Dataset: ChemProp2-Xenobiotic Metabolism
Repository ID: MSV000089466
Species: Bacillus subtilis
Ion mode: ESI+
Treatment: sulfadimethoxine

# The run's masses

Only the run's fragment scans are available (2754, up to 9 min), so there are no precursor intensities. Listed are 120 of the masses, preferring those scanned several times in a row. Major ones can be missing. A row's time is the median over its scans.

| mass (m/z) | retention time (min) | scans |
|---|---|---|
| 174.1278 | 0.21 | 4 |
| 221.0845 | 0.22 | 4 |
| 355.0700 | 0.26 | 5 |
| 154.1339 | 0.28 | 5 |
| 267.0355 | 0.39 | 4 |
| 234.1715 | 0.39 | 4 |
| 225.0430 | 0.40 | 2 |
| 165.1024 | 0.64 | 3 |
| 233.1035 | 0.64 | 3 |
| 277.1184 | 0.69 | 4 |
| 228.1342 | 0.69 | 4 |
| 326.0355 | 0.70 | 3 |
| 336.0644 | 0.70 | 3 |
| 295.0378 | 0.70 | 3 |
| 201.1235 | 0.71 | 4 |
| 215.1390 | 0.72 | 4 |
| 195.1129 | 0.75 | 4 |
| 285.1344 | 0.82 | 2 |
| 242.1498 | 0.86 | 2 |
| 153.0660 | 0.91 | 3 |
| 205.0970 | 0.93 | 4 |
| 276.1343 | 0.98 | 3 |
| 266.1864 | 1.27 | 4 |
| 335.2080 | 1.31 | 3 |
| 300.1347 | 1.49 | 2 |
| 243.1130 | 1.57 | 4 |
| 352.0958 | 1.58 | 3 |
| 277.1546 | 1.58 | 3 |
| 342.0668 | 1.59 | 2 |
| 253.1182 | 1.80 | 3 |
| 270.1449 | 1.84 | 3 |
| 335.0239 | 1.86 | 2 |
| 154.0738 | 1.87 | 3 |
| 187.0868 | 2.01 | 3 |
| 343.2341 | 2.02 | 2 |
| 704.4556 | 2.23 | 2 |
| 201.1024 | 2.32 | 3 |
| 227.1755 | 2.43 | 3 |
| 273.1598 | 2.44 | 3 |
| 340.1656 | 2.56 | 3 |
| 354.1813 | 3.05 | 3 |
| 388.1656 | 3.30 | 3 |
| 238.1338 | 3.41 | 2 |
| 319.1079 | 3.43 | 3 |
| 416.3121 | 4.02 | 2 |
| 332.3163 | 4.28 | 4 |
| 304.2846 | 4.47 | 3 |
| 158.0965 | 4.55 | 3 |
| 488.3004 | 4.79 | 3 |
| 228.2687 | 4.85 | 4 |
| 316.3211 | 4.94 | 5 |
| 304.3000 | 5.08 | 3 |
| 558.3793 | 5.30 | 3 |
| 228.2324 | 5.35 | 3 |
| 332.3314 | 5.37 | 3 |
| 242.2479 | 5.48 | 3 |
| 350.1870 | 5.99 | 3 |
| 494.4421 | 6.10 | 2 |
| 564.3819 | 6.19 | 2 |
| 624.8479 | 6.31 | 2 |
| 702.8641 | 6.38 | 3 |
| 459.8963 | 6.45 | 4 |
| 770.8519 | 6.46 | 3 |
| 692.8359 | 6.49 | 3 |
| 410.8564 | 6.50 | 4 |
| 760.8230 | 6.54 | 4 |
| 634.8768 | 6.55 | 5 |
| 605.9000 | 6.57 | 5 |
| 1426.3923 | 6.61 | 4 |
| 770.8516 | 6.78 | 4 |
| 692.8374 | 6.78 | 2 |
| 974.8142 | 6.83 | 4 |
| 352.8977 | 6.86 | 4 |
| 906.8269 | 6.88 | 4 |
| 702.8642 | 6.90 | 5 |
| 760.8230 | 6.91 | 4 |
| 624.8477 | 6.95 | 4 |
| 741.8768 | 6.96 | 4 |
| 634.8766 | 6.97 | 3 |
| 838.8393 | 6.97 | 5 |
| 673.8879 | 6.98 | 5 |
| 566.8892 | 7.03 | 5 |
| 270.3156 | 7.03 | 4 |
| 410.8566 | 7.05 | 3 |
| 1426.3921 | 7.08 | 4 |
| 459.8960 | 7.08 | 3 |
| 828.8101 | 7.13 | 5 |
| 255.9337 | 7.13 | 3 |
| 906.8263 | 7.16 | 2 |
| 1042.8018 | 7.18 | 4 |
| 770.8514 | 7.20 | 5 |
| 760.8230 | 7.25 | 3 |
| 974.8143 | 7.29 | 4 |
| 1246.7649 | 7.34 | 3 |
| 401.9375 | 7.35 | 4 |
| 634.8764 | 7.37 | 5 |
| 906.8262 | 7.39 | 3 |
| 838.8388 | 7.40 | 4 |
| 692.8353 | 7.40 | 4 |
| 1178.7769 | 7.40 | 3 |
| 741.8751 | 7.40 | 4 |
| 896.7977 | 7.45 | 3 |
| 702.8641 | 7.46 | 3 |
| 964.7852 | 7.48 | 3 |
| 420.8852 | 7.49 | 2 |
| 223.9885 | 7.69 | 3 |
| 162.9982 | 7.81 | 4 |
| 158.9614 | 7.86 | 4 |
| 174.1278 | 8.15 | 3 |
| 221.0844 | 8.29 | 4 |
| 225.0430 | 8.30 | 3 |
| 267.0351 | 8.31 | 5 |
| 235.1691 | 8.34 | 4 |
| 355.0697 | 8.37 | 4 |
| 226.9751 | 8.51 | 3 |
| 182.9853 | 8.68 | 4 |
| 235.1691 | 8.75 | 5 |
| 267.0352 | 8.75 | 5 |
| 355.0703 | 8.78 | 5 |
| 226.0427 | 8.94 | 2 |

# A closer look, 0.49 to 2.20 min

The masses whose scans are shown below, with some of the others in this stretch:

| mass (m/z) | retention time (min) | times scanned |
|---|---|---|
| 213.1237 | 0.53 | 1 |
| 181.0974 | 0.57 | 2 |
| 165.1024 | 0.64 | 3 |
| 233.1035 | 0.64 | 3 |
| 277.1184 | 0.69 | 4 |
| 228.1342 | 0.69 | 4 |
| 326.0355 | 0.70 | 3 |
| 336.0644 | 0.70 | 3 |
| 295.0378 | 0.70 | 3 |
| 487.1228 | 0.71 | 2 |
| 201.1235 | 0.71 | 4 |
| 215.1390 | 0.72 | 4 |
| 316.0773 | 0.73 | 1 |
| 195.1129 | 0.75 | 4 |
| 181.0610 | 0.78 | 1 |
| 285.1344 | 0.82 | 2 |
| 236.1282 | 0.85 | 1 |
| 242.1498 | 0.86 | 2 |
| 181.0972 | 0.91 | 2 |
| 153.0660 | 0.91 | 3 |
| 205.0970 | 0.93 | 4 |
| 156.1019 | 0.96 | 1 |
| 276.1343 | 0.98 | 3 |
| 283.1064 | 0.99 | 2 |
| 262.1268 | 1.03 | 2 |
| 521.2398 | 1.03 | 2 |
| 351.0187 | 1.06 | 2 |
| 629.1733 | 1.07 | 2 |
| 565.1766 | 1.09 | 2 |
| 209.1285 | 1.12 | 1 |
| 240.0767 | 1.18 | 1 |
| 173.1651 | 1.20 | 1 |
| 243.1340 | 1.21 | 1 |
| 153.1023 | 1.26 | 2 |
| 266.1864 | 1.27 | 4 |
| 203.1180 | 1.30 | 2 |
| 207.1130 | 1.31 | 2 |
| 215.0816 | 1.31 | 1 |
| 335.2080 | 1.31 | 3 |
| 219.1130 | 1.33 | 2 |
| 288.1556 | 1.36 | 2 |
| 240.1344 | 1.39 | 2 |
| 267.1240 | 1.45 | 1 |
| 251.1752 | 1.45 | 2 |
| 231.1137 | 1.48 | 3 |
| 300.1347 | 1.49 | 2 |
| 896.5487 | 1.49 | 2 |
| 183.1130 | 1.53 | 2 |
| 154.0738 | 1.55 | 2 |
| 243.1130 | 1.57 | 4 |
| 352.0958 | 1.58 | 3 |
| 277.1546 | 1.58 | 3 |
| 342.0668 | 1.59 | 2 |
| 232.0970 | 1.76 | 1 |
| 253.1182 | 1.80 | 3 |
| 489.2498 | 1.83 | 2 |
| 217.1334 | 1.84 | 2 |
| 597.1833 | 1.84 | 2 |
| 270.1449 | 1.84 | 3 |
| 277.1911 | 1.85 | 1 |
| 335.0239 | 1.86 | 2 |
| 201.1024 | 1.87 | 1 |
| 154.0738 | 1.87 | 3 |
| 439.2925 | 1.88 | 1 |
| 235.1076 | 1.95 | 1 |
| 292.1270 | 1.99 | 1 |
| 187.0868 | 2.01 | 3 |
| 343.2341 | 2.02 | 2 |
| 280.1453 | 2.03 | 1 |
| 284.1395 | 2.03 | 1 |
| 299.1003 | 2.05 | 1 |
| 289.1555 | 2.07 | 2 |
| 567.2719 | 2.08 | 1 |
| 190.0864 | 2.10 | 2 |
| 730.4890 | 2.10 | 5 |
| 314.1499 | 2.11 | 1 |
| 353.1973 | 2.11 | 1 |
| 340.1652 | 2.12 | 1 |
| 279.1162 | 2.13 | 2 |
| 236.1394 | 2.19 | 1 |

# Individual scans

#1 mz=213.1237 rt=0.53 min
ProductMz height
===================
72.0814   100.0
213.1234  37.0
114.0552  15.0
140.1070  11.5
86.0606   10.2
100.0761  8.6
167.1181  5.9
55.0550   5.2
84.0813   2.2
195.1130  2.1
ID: Ion C10H17N2O3+, likely [M+H]+ of C10H16N2O3; structure open. (p = 0.93). Likely class: Carboxylic acids and derivatives.
Fragment ions: 55.0550 C4H7+ | 72.0814 C4H10N+ | 86.0606 C4H8NO+ | 100.0761 C5H10NO+ | 114.0552 C5H8NO2+ (C5H9NO lost) | 140.1070 C8H14NO+ (C2H3NO2 lost) | 167.1181 C9H15N2O+ (CH2O2 lost) | 213.1234 C10H17N2O3+ precursor
Structure candidates for C10H16N2O3 [M+H]+, most likely first: CC(C)C1NC(=O)C2CC(O)CN2C1=O 0.24 | CC(C)C1NC(=O)C2C(O)CCN2C1=O 0.09 | CC(C)C1N=C(O)C2CCC(O)N2C1=O (in silico) 0.05 | something else 0.62

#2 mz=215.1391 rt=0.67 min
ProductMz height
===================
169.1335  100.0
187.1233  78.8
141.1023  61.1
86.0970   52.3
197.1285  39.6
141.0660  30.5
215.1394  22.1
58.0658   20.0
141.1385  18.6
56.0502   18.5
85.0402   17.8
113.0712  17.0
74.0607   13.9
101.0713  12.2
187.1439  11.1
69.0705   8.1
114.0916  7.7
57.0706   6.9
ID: Ion C10H19N2O3+, likely [M+H]+ of C10H18N2O3; structure open. (p = 0.97).
Fragment ions: 56.0502 C3H6N+ | 57.0706 C4H9+ | 58.0658 C3H8N+ | 69.0705 C5H9+ | 74.0607 C3H8NO+ | 85.0402 C3H5N2O+ | 86.0970 C5H12N+ | 101.0713 C4H9N2O+ | 113.0712 C5H9N2O+ | 114.0916 C6H12NO+ | 141.0660 C6H9N2O2+ (C4H10O lost) | 141.1023 C7H13N2O+ (C3H6O2 lost) | 141.1385 C8H17N2+ (C2H2O3 lost) | 169.1335 C9H17N2O+ (CH2O2 lost) | 187.1439 C9H19N2O2+ (CO lost) | 197.1285 C10H17N2O2+ (H2O lost) | 215.1394 C10H19N2O3+ precursor
Structure candidates for C10H18N2O3 [M+H]+, most likely first: CC(C)CC1NC(=O)C(C(C)O)NC1=O 0.16 | 3-butan-2-yl-6-(1-hydroxyethyl)piperazine-2,5-dione, CCC(C)C1NC(=O)C(C(C)O)NC1=O (in silico) 0.10 | something else 0.74

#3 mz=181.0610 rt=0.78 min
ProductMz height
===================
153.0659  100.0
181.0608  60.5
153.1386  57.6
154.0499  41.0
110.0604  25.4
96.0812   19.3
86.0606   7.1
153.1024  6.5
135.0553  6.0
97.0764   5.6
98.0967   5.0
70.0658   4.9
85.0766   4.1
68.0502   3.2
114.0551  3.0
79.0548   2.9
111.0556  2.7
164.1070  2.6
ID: Ion formula C8H9N2O3+; adduct and structure open. (p = 0.99).
Fragment ions: 97.0764 C5H9N2+ (C3O3 lost) | 110.0604 C6H8NO+ (C2HNO2 lost) | 135.0553 C7H7N2O+ (CH2O2 lost) | 153.0659 C7H9N2O2+ (CO lost) | 154.0499 C7H8NO3+ (HCN lost) | 181.0608 C8H9N2O3+ precursor

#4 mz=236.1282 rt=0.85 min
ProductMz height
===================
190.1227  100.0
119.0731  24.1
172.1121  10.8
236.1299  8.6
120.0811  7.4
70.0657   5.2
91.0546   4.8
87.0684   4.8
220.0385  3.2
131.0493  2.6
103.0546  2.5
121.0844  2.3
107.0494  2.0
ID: Ion C13H18NO3+, likely [M+H]+ of C13H17NO3; structure open. (p = 1.00).
Fragment ions: 70.0657 C4H8N+ | 91.0546 C7H7+ | 119.0731 C8H9N+• | 120.0811 C8H10N+ | 172.1121 C12H14N+ (CH2O2 + H2O lost) | 190.1227 C12H16NO+ (CH2O2 lost) | 236.1299 C13H18NO3+ precursor
Structure candidates for C13H17NO3 [M+H]+, most likely first: CC(=O)C(C)NC(Cc1ccccc1)C(=O)O (in silico) 0.19 | something else 0.81

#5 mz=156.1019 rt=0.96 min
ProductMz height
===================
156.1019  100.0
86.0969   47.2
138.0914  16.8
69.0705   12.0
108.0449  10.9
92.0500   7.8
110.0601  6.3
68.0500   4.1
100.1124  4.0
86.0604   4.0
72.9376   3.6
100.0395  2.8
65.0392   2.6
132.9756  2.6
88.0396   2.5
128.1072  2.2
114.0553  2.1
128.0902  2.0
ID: Ion formula C8H14NO2+; adduct and structure open. (p = 1.00).
Fragment ions: 65.0392 C5H5+ (C3H9NO2 lost) | 68.0500 C4H6N+ (C4H8O2 lost) | 69.0705 C5H9+ (C3H5NO2 lost) | 86.0604 C4H8NO+ (C4H6O lost) | 86.0969 C5H12N+ (C3H2O2 lost) | 88.0396 C3H6NO2+ (C5H8 lost) | 92.0500 C6H6N+ | 100.0395 C4H6NO2+ (C4H8 lost) | 100.1124 C6H14N+ (C2O2 lost) | 108.0449 C6H6NO+ | 110.0601 C6H8NO+ (C2H6O lost) | 114.0553 C5H8NO2+ (C3H6 lost) | 128.1072 C7H14NO+ (CO lost) | 138.0914 C8H12NO+ (H2O lost) | 156.1019 C8H14NO2+ precursor

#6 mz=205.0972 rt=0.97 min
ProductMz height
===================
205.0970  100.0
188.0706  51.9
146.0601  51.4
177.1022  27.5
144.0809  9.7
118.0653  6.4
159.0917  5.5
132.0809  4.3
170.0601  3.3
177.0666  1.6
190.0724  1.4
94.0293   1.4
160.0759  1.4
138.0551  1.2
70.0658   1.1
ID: Ion formula C11H13N2O2+; adduct and structure open. Possibly formed in the source. (p = 1.00).
Fragment ions: 118.0653 C8H8N+ (C3H5NO2 lost) | 132.0809 C9H10N+ (C2H3NO2 lost) | 144.0809 C10H10N+ (CH3NO2 lost) | 146.0601 C9H8NO+ (C2H5NO lost) | 159.0917 C10H11N2+ (CH2O2 lost) | 170.0601 C11H8NO+ (H2O + NH3 lost) | 177.1022 C10H13N2O+ (CO lost) | 188.0706 C11H10NO2+ (NH3 lost) | 205.0970 C11H13N2O2+ precursor

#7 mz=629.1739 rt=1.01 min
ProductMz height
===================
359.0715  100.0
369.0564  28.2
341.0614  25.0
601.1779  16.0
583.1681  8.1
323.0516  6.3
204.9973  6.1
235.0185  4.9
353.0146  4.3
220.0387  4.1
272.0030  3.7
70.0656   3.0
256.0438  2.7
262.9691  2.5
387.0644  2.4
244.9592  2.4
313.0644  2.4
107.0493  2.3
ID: Level 4: C23H31F3N4O11S | [M+H]+.
Fragment ions: 583.1681 C22H30F3N4O9S+ (CH2O2 lost) | 601.1779 C22H32F3N4O10S+ (CO lost)

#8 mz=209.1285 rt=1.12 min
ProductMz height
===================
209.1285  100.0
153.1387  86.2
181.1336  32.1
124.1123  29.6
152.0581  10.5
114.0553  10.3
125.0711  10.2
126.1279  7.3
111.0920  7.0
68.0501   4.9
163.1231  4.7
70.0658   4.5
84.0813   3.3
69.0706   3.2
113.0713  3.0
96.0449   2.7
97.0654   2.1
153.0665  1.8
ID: Ion formula C11H17N2O2+; adduct and structure open. (p = 0.94).
Fragment ions: 68.0501 C4H6N+ | 70.0658 C4H8N+ | 111.0920 C6H11N2+ (C5H6O2 lost) | 114.0553 C5H8NO2+ (C6H9N lost) | 124.1123 C8H14N+ (C3H3NO2 lost) | 125.0711 C6H9N2O+ (C5H8O lost) | 126.1279 C8H16N+ (C3HNO2 lost) | 152.0581 C7H8N2O2+• | 153.1387 C9H17N2+ (C2O2 lost) | 163.1231 C10H15N2+ (CH2O2 lost) | 181.1336 C10H17N2O+ (CO lost) | 209.1285 C11H17N2O2+ precursor

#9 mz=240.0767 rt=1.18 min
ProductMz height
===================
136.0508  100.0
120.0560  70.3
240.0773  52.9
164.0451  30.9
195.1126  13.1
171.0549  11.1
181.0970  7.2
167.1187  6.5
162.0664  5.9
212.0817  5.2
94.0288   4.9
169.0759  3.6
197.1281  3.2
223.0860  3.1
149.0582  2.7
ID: Ion C13H10N3O2+, likely [M+H]+ of C13H9N3O2; structure open. (p = 0.98).
Fragment ions: 94.0288 C5H4NO+ | 120.0560 C6H6N3+ | 136.0508 C6H6N3O+ | 164.0451 C7H6N3O2+ (C6H4 lost) | 171.0549 C10H7N2O+ (C3H3NO lost) | 212.0817 C12H10N3O+ (CO lost) | 240.0773 C13H10N3O2+ precursor

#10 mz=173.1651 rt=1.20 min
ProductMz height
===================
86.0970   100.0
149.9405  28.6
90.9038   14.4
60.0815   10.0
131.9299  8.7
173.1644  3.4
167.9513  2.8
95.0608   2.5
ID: Ion C9H21N2O+, likely [M+H]+ of C9H20N2O; structure open. (p = 0.97). Likely class: Carboxylic acids and derivatives.
Fragment ions: 60.0815 C3H10N+ | 86.0970 C5H12N+ (C4H9NO lost) | 173.1644 C9H21N2O+ precursor

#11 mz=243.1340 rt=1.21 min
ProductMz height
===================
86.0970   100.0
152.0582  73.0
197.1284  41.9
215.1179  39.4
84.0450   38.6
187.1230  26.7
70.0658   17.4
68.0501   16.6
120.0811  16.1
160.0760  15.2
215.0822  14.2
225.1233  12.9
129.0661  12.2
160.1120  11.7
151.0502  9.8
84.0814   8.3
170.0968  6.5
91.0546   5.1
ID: Ion C11H19N2O4+, likely [M+H]+ of C11H18N2O4; structure open. (p = 0.95).
Fragment ions: 68.0501 C4H6N+ | 70.0658 C4H8N+ | 84.0450 C4H6NO+ | 84.0814 C5H10N+ | 86.0970 C5H12N+ | 91.0546 C7H7+ | 120.0811 C8H10N+ | 129.0661 C5H9N2O2+ | 152.0582 C7H8N2O2+• | 160.0760 C10H10NO+ | 197.1284 C10H17N2O2+ (CH2O2 lost) | 225.1233 C11H17N2O3+ (H2O lost)
Structure candidates for C11H18N2O4 [M+H]+, most likely first: 3-(5-butan-2-yl-3,6-dioxopiperazin-2-yl)propanoic acid, CCC(C)C1NC(=O)C(CCC(=O)O)NC1=O 0.07 | CC(C)CC1NC(=O)C(CCC(=O)O)NC1=O 0.06 | something else 0.87

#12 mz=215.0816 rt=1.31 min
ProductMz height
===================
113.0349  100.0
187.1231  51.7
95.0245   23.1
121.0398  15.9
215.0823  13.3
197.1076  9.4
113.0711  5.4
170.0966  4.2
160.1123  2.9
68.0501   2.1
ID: Ion C12H11N2O2+, likely [M+H]+ of C12H10N2O2; structure open. (p = 0.91).
Fragment ions: 95.0245 C4H3N2O+ | 113.0349 C4H5N2O2+ | 121.0398 C6H5N2O+ (C6H6O lost) | 215.0823 C12H11N2O2+ precursor
Structure candidates for C12H10N2O2 [M+H]+, most likely first: O=C(C=Cc1ccc(O)cc1)c1cnc[nH]1 (in silico) 0.16 | something else 0.84

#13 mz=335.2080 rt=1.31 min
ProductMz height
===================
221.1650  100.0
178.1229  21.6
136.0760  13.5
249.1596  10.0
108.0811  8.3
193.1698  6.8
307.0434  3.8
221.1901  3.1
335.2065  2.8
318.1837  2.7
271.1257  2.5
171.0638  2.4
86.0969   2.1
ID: Tentative composition C17H27N4O3+. (p = 0.76).
Fragment ions: 108.0811 C7H10N+ | 136.0760 C8H10NO+ | 178.1229 C11H16NO+ | 193.1698 C12H21N2+ | 221.1650 C13H21N2O+ | 249.1596 C14H21N2O2+ (C3H6N2O lost) | 335.2065 C17H27N4O3+ precursor

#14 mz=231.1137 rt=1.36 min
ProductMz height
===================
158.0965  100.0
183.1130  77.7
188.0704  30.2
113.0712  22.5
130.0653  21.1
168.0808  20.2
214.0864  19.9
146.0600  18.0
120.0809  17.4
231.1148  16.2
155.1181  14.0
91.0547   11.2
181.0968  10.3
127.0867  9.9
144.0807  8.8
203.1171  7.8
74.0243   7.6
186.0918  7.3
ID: Tentative: Tetrahydroharman-3-carboxylic acid (C13H14N2O2, [M+H]+), [nH]1c2c(c3ccccc13)CC(C(=O)O)NC2C, or a close isomer. Class: Alkaloids and derivatives > Harmala alkaloids.
Fragment ions: 74.0243 C2H4NO2+ | 130.0653 C9H8N+ | 144.0807 C10H10N+ (C3H5NO2 lost) | 146.0600 C9H8NO+ (C4H7NO lost) | 158.0965 C11H12N+ (C2H3NO2 lost) | 168.0808 C12H10N+ (CH5NO2 lost) | 188.0704 C11H10NO2+ (C2H5N lost) | 214.0864 C13H12NO2+ (NH3 lost) | 231.1148 C13H15N2O2+ precursor

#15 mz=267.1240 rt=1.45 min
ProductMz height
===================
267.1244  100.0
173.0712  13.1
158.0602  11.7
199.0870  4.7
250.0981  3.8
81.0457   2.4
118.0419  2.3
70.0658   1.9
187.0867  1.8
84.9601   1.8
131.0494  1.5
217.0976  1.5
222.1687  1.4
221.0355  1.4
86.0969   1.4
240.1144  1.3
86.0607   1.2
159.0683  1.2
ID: Ion formula C15H15N4O+; adduct and structure open. (p = 0.94).
Fragment ions: 70.0658 C4H8N+ | 81.0457 C4H5N2+ | 86.0607 C4H8NO+ | 118.0419 C8H6O+• | 131.0494 C9H7O+ | 158.0602 C10H8NO+ | 173.0712 C10H9N2O+ (C5H6N2 lost) | 187.0867 C11H11N2O+ (C4H4N2 lost) | 199.0870 C12H11N2O+ (C3H4N2 lost) | 240.1144 C14H14N3O+ (HCN lost) | 250.0981 C15H12N3O+ (NH3 lost) | 267.1244 C15H15N4O+ precursor
Structure candidates for C15H14N4O [M+H]+, most likely first: 2-[2-(1H-imidazol-5-yl)ethyliminomethyl]quinolin-8-ol, Oc1cccc2ccc(C=NCCc3cnc[nH]3)nc12 0.18 | something else 0.82

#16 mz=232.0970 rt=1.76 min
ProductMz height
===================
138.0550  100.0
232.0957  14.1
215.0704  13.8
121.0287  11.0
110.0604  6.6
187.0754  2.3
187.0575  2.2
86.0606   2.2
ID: Ion formula C13H14NO3+; adduct and structure open. (p = 0.99).
Fragment ions: 110.0604 C6H8NO+ | 121.0287 C7H5O2+ | 138.0550 C7H8NO2+ (C6H6O lost) | 215.0704 C13H11O3+ (NH3 lost) | 232.0957 C13H14NO3+ precursor

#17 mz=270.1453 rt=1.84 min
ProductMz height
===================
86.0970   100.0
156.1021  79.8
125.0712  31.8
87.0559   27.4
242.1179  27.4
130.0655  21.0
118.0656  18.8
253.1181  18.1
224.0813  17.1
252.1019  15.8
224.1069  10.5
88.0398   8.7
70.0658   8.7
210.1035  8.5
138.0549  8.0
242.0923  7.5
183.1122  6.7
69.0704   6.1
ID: Tentative composition C12H20N3O4+. (p = 0.59).
Fragment ions: 69.0704 C5H9+ | 70.0658 C4H8N+ | 86.0970 C5H12N+ | 87.0559 C3H7N2O+ | 88.0398 C3H6NO2+ | 118.0656 C8H8N+ | 125.0712 C6H9N2O+ | 130.0655 C9H8N+ | 138.0549 C7H8NO2+ | 156.1021 C8H14NO2+ | 183.1122 C9H15N2O2+ (C3H5NO2 lost) | 253.1181 C12H17N2O4+ (NH3 lost)

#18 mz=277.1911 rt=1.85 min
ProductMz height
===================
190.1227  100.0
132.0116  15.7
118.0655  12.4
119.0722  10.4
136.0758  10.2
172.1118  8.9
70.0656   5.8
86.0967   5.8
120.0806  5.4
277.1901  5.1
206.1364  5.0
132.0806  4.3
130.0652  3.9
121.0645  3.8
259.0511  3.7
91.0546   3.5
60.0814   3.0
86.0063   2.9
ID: Ion C16H25N2O2+, likely [M+H]+ of C16H24N2O2; structure open. (p = 0.71).
Fragment ions: 70.0656 C4H8N+ | 86.0967 C5H12N+ | 118.0655 C8H8N+ | 119.0722 C8H9N+• | 120.0806 C8H10N+ | 132.0806 C9H10N+ | 136.0758 C8H10NO+ | 172.1118 C12H14N+ | 190.1227 C12H16NO+ (C4H9NO lost) | 277.1901 C16H25N2O2+ precursor

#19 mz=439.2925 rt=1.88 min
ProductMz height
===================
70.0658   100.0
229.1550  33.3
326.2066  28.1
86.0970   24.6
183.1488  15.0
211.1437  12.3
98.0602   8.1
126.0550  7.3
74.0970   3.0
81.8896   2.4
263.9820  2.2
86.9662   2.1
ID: Ion C22H39N4O5+, likely [M+H]+ of C22H38N4O5; structure open. (p = 1.00). Likely class: Polypeptides.
Fragment ions: 70.0658 C4H8N+ | 86.0970 C5H12N+ | 98.0602 C5H8NO+ | 126.0550 C6H8NO2+ | 183.1488 C10H19N2O+ | 211.1437 C11H19N2O2+ | 229.1550 C11H21N2O3+
Structure candidates for C22H38N4O5 [M+H]+, most likely first: CC(C)CC(N)C(=O)N1CCCC1C(=O)N1CCCC1C(=O)NC(CC(C)C)C(=O)O 0.04 | CCC(C)C(NC(=O)C1CCCN1C(=O)C1CCCN1C(=O)C(N)CC(C)C)C(=O)O (in silico) 0.04 | CCC(C)C(N)C(=O)N1CCCC1C(=O)N1CCCC1C(=O)NC(C(=O)O)C(C)CC (in silico) 0.03 | CCC(C)C(N)C(=O)N1CCCC1C(=O)N1CCCC1C(=O)NC(CC(C)C)C(=O)O (in silico) 0.03 | something else 0.86

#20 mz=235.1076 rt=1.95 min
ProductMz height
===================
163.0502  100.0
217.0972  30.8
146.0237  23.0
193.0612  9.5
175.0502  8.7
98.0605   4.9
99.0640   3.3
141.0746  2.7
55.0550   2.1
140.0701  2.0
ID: Ion C12H15N2O3+, likely [M+H]+ of C12H14N2O3; structure open. (p = 0.98). Likely class: Diazanaphthalenes.
Fragment ions: 98.0605 C5H8NO+ | 163.0502 C8H7N2O2+ (C4H8O lost) | 175.0502 C9H7N2O2+ (C3H8O lost) | 193.0612 C9H9N2O3+ (C3H6 lost) | 217.0972 C12H13N2O2+ (H2O lost)
Structure candidates for C12H14N2O3 [M+H]+, most likely first: 3-(3-hydroxy-2-methylpropyl)-1H-quinazoline-2,4-dione, CC(CO)Cn1c(=O)[nH]c2ccccc2c1=O 0.13 | something else 0.87

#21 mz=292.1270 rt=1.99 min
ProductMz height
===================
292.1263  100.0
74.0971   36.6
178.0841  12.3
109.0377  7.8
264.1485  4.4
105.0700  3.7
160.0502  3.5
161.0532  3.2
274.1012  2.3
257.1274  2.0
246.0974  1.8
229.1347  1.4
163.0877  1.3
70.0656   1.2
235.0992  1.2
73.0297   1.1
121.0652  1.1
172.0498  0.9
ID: Ion formula C12H19N3NaO4+; adduct and structure open. (p = 0.93). Likely class: Carboxylic acids and derivatives. Another ion of the same compound would help confirm this.
Fragment ions: 74.0971 C4H12N+ | 105.0700 C8H9+ | 109.0377 C3H6N2NaO+ | 160.0502 C8H6N3O+ | 161.0532 C3H10N2NaO4+ | 178.0841 C8H13NNaO2+ | 292.1263 C12H19N3NaO4+ precursor

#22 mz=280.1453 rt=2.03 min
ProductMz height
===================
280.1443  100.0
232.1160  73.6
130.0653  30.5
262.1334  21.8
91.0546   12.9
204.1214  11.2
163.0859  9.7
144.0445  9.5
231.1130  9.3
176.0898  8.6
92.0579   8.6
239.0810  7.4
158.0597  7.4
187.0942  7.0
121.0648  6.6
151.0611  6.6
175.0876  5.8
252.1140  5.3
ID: By mass alone: 130.0653 C9H8N+, 121.0648 C8H9O+, 91.0546 C7H7+.

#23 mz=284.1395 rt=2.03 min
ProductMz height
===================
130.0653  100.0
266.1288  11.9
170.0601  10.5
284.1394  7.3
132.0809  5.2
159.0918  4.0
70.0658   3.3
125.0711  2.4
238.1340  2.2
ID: cyclo(L-Trp-L-Pro), C16H17N3O2, [M+H]+, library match (level 2). SMILES c12ccccc1c(CC1NC(=O)C3CCCN3C1=O)c[nH]2. Belongs to Carboxylic acids and derivatives.
Fragment ions: 70.0658 C4H8N+ pyrrolinium (proline/pyrrolidine immonium) | 125.0711 C6H9N2O+ | 130.0653 C9H8N+ indolylmethyl (quinolinium) | 132.0809 C9H10N+ (*Cc1c[nH]c2ccccc12) | 159.0918 C10H11N2+ tryptophan immonium | 170.0601 C11H8NO+ | 284.1394 C16H18N3O2+ precursor

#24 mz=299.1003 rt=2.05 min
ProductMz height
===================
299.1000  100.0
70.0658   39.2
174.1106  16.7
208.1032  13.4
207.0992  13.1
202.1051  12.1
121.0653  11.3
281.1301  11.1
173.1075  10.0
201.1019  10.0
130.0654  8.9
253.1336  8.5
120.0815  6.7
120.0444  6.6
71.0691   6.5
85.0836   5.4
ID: Ion formula C14H16N2NaO4+; adduct and structure open. Another ion of the same compound would help confirm this. (p = 0.93).
Fragment ions: 70.0658 C4H8N+ | 120.0444 C7H6NO+ | 120.0815 C8H10N+ | 121.0653 C8H9O+ | 130.0654 C9H8N+ | 173.1075 C11H13N2+ | 201.1019 C12H13N2O+ (C2H3NaO3 lost) | 299.1000 C14H16N2NaO4+ precursor

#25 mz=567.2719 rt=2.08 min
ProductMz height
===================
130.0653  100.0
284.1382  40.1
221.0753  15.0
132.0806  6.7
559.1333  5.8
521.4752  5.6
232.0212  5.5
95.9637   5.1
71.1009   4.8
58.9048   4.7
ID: Appears at about the same time as scan 23, and the two masses fit one molecule, C16H17N3O2, as [M+H]+ there and [2M+H]+ here. So this ion is probably C32H35N6O4+.
Fragment ions: 130.0653 C9H8N+ | 132.0806 C9H10N+ | 284.1382 C14H16N6O+•

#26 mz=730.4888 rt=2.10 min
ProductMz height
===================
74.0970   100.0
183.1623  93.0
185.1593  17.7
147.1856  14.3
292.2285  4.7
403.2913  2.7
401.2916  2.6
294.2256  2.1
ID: Ranked ion formulas (unconfirmed): C42H68NO9+, score 0.55. Top candidate: [M+H]+ of C42H67NO9. Under C42H68NO9+: fragment formulas: 292.2285 C18H30NO2+, 74.0970 C4H12N+.

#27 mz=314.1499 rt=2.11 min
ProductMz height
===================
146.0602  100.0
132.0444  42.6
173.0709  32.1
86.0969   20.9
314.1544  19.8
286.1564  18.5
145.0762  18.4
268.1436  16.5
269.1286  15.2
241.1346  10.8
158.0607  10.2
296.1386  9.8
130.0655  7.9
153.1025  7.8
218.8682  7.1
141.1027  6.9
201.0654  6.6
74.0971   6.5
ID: Ion formula C17H20N3O3+; adduct and structure open. (p = 1.00).
Fragment ions: 74.0971 C4H12N+ | 86.0969 C5H12N+ | 130.0655 C9H8N+ | 132.0444 C8H6NO+ | 141.1027 C7H13N2O+ | 145.0762 C9H9N2+ | 146.0602 C9H8NO+ | 153.1025 C8H13N2O+ | 158.0607 C10H8NO+ | 173.0709 C10H9N2O+ | 201.0654 C11H9N2O2+ | 241.1346 C15H17N2O+ (C2H3NO2 lost) | 269.1286 C16H17N2O2+ (CH3NO lost) | 286.1564 C16H20N3O2+ (CO lost)

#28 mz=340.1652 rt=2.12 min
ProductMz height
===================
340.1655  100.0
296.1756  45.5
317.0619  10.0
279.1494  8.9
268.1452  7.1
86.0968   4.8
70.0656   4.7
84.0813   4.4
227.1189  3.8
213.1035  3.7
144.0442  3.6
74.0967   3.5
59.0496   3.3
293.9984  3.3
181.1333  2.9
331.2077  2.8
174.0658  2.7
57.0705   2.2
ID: Tentative composition C19H22N3O3+. (p = 0.89). Likely class: Carboxylic acids and derivatives. A better scan would help confirm this.
Fragment ions: 57.0705 C4H9+ | 59.0496 C3H7O+ | 70.0656 C4H8N+ | 74.0967 C4H12N+ | 84.0813 C5H10N+ | 86.0968 C5H12N+ | 144.0442 C9H6NO+ | 174.0658 C9H8N3O+ | 181.1333 C10H17N2O+ | 213.1035 C13H13N2O+ | 227.1189 C14H15N2O+ | 268.1452 C16H18N3O+ (C3H4O2 lost) | 279.1494 C18H19N2O+ (CH3NO2 lost) | 296.1756 C18H22N3O+ (CO2 lost) | 340.1655 C19H22N3O3+ precursor

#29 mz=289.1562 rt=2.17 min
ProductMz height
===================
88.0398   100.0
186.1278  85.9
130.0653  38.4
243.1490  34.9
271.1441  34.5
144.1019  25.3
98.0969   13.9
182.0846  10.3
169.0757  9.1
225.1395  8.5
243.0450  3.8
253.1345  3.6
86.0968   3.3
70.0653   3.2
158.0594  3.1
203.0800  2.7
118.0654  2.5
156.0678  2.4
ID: By mass alone: 144.1019 C7H14NO2+, 130.0653 C9H8N+, 98.0969 C6H12N+, 88.0398 C3H6NO2+.

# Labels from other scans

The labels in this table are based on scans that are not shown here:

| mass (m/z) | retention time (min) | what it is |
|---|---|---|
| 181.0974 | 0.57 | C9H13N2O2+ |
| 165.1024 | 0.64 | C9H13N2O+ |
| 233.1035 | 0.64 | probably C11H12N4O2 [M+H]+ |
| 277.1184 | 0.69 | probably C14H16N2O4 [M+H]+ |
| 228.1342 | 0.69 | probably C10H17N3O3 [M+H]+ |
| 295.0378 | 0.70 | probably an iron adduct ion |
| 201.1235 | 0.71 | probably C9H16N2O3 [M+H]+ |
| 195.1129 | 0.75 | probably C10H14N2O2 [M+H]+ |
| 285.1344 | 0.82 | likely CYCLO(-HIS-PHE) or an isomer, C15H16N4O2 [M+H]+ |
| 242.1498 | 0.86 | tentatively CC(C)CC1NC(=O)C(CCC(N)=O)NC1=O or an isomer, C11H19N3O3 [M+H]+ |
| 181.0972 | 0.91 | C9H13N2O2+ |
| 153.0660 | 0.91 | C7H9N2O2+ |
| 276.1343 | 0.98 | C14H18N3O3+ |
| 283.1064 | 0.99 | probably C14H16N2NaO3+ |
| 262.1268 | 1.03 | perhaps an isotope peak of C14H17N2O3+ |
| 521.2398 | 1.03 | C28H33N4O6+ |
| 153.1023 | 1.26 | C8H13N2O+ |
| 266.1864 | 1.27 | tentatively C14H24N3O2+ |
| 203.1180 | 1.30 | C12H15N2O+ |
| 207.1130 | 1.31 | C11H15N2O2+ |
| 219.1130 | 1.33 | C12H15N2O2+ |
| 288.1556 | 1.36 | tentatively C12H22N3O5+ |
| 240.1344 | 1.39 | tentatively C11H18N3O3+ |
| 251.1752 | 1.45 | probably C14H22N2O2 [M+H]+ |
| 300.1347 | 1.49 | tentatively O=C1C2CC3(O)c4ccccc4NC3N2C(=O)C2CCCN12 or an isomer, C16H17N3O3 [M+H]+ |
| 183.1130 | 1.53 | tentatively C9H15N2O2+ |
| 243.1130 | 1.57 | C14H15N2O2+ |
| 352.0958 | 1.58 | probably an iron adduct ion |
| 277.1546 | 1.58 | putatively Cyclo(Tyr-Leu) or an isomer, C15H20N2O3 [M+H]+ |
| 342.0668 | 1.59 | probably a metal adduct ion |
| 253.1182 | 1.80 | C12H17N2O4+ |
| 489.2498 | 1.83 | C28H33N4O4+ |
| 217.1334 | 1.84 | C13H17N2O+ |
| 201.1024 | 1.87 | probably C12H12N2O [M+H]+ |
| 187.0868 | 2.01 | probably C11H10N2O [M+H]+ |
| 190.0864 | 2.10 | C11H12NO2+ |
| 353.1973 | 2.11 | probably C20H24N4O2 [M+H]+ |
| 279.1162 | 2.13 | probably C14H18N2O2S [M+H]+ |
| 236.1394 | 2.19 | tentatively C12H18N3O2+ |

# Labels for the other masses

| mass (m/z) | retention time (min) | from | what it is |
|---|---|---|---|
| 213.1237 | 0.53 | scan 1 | probably C10H16N2O3 [M+H]+ |
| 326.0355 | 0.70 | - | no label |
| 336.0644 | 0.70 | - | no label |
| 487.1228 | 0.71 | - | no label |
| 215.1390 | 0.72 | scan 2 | probably C10H18N2O3 [M+H]+ |
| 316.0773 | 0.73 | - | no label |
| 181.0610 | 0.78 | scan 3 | C8H9N2O3+ |
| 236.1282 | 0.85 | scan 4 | probably C13H17NO3 [M+H]+ |
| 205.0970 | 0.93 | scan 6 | C11H13N2O2+ |
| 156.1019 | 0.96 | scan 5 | C8H14NO2+ |
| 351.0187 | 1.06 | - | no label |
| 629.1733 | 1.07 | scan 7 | probably C23H31F3N4O11S [M+H]+ |
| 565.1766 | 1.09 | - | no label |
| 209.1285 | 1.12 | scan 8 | C11H17N2O2+ |
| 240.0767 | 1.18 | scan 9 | probably C13H9N3O2 [M+H]+ |
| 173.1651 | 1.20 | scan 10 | probably C9H20N2O [M+H]+ |
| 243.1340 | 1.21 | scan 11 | probably C11H18N2O4 [M+H]+ |
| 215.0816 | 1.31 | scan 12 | probably C12H10N2O2 [M+H]+ |
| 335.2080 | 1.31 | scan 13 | tentatively C17H27N4O3+ |
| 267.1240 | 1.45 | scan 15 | C15H15N4O+ |
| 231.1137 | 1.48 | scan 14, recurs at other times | tentatively Tetrahydroharman-3-carboxylic acid or an isomer, C13H14N2O2 [M+H]+ (perhaps background, or a peak's tail) |
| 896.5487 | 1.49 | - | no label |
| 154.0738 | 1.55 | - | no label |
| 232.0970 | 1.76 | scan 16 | C13H14NO3+ |
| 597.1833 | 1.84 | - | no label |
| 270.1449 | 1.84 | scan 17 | tentatively C12H20N3O4+ |
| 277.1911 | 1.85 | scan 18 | probably C16H24N2O2 [M+H]+ |
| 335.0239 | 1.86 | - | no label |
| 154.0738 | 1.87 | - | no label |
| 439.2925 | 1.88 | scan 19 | probably C22H38N4O5 [M+H]+ |
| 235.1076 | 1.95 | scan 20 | probably C12H14N2O3 [M+H]+ |
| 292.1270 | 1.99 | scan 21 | probably C12H19N3NaO4+ |
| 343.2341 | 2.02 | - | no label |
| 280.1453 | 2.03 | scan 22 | no label |
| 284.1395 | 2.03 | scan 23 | putatively cyclo(L-Trp-L-Pro), C16H17N3O2 [M+H]+ |
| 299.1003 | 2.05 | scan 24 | probably C14H16N2NaO4+ |
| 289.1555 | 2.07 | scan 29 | no label |
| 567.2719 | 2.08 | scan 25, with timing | probably [2M+H]+ of the molecule that gives 284.1395 (putatively cyclo(L-Trp-L-Pro)) |
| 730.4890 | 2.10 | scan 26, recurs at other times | no label (perhaps background, or a peak's tail) |
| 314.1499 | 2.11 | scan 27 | C17H20N3O3+ |
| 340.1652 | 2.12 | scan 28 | tentatively C19H22N3O3+ |

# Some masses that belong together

- At 2.03 min, 2 masses probably come from one molecule, putatively cyclo(L-Trp-L-Pro) (C16H17N3O2): 284.1395 [M+H]+ and 567.2719 [2M+H]+.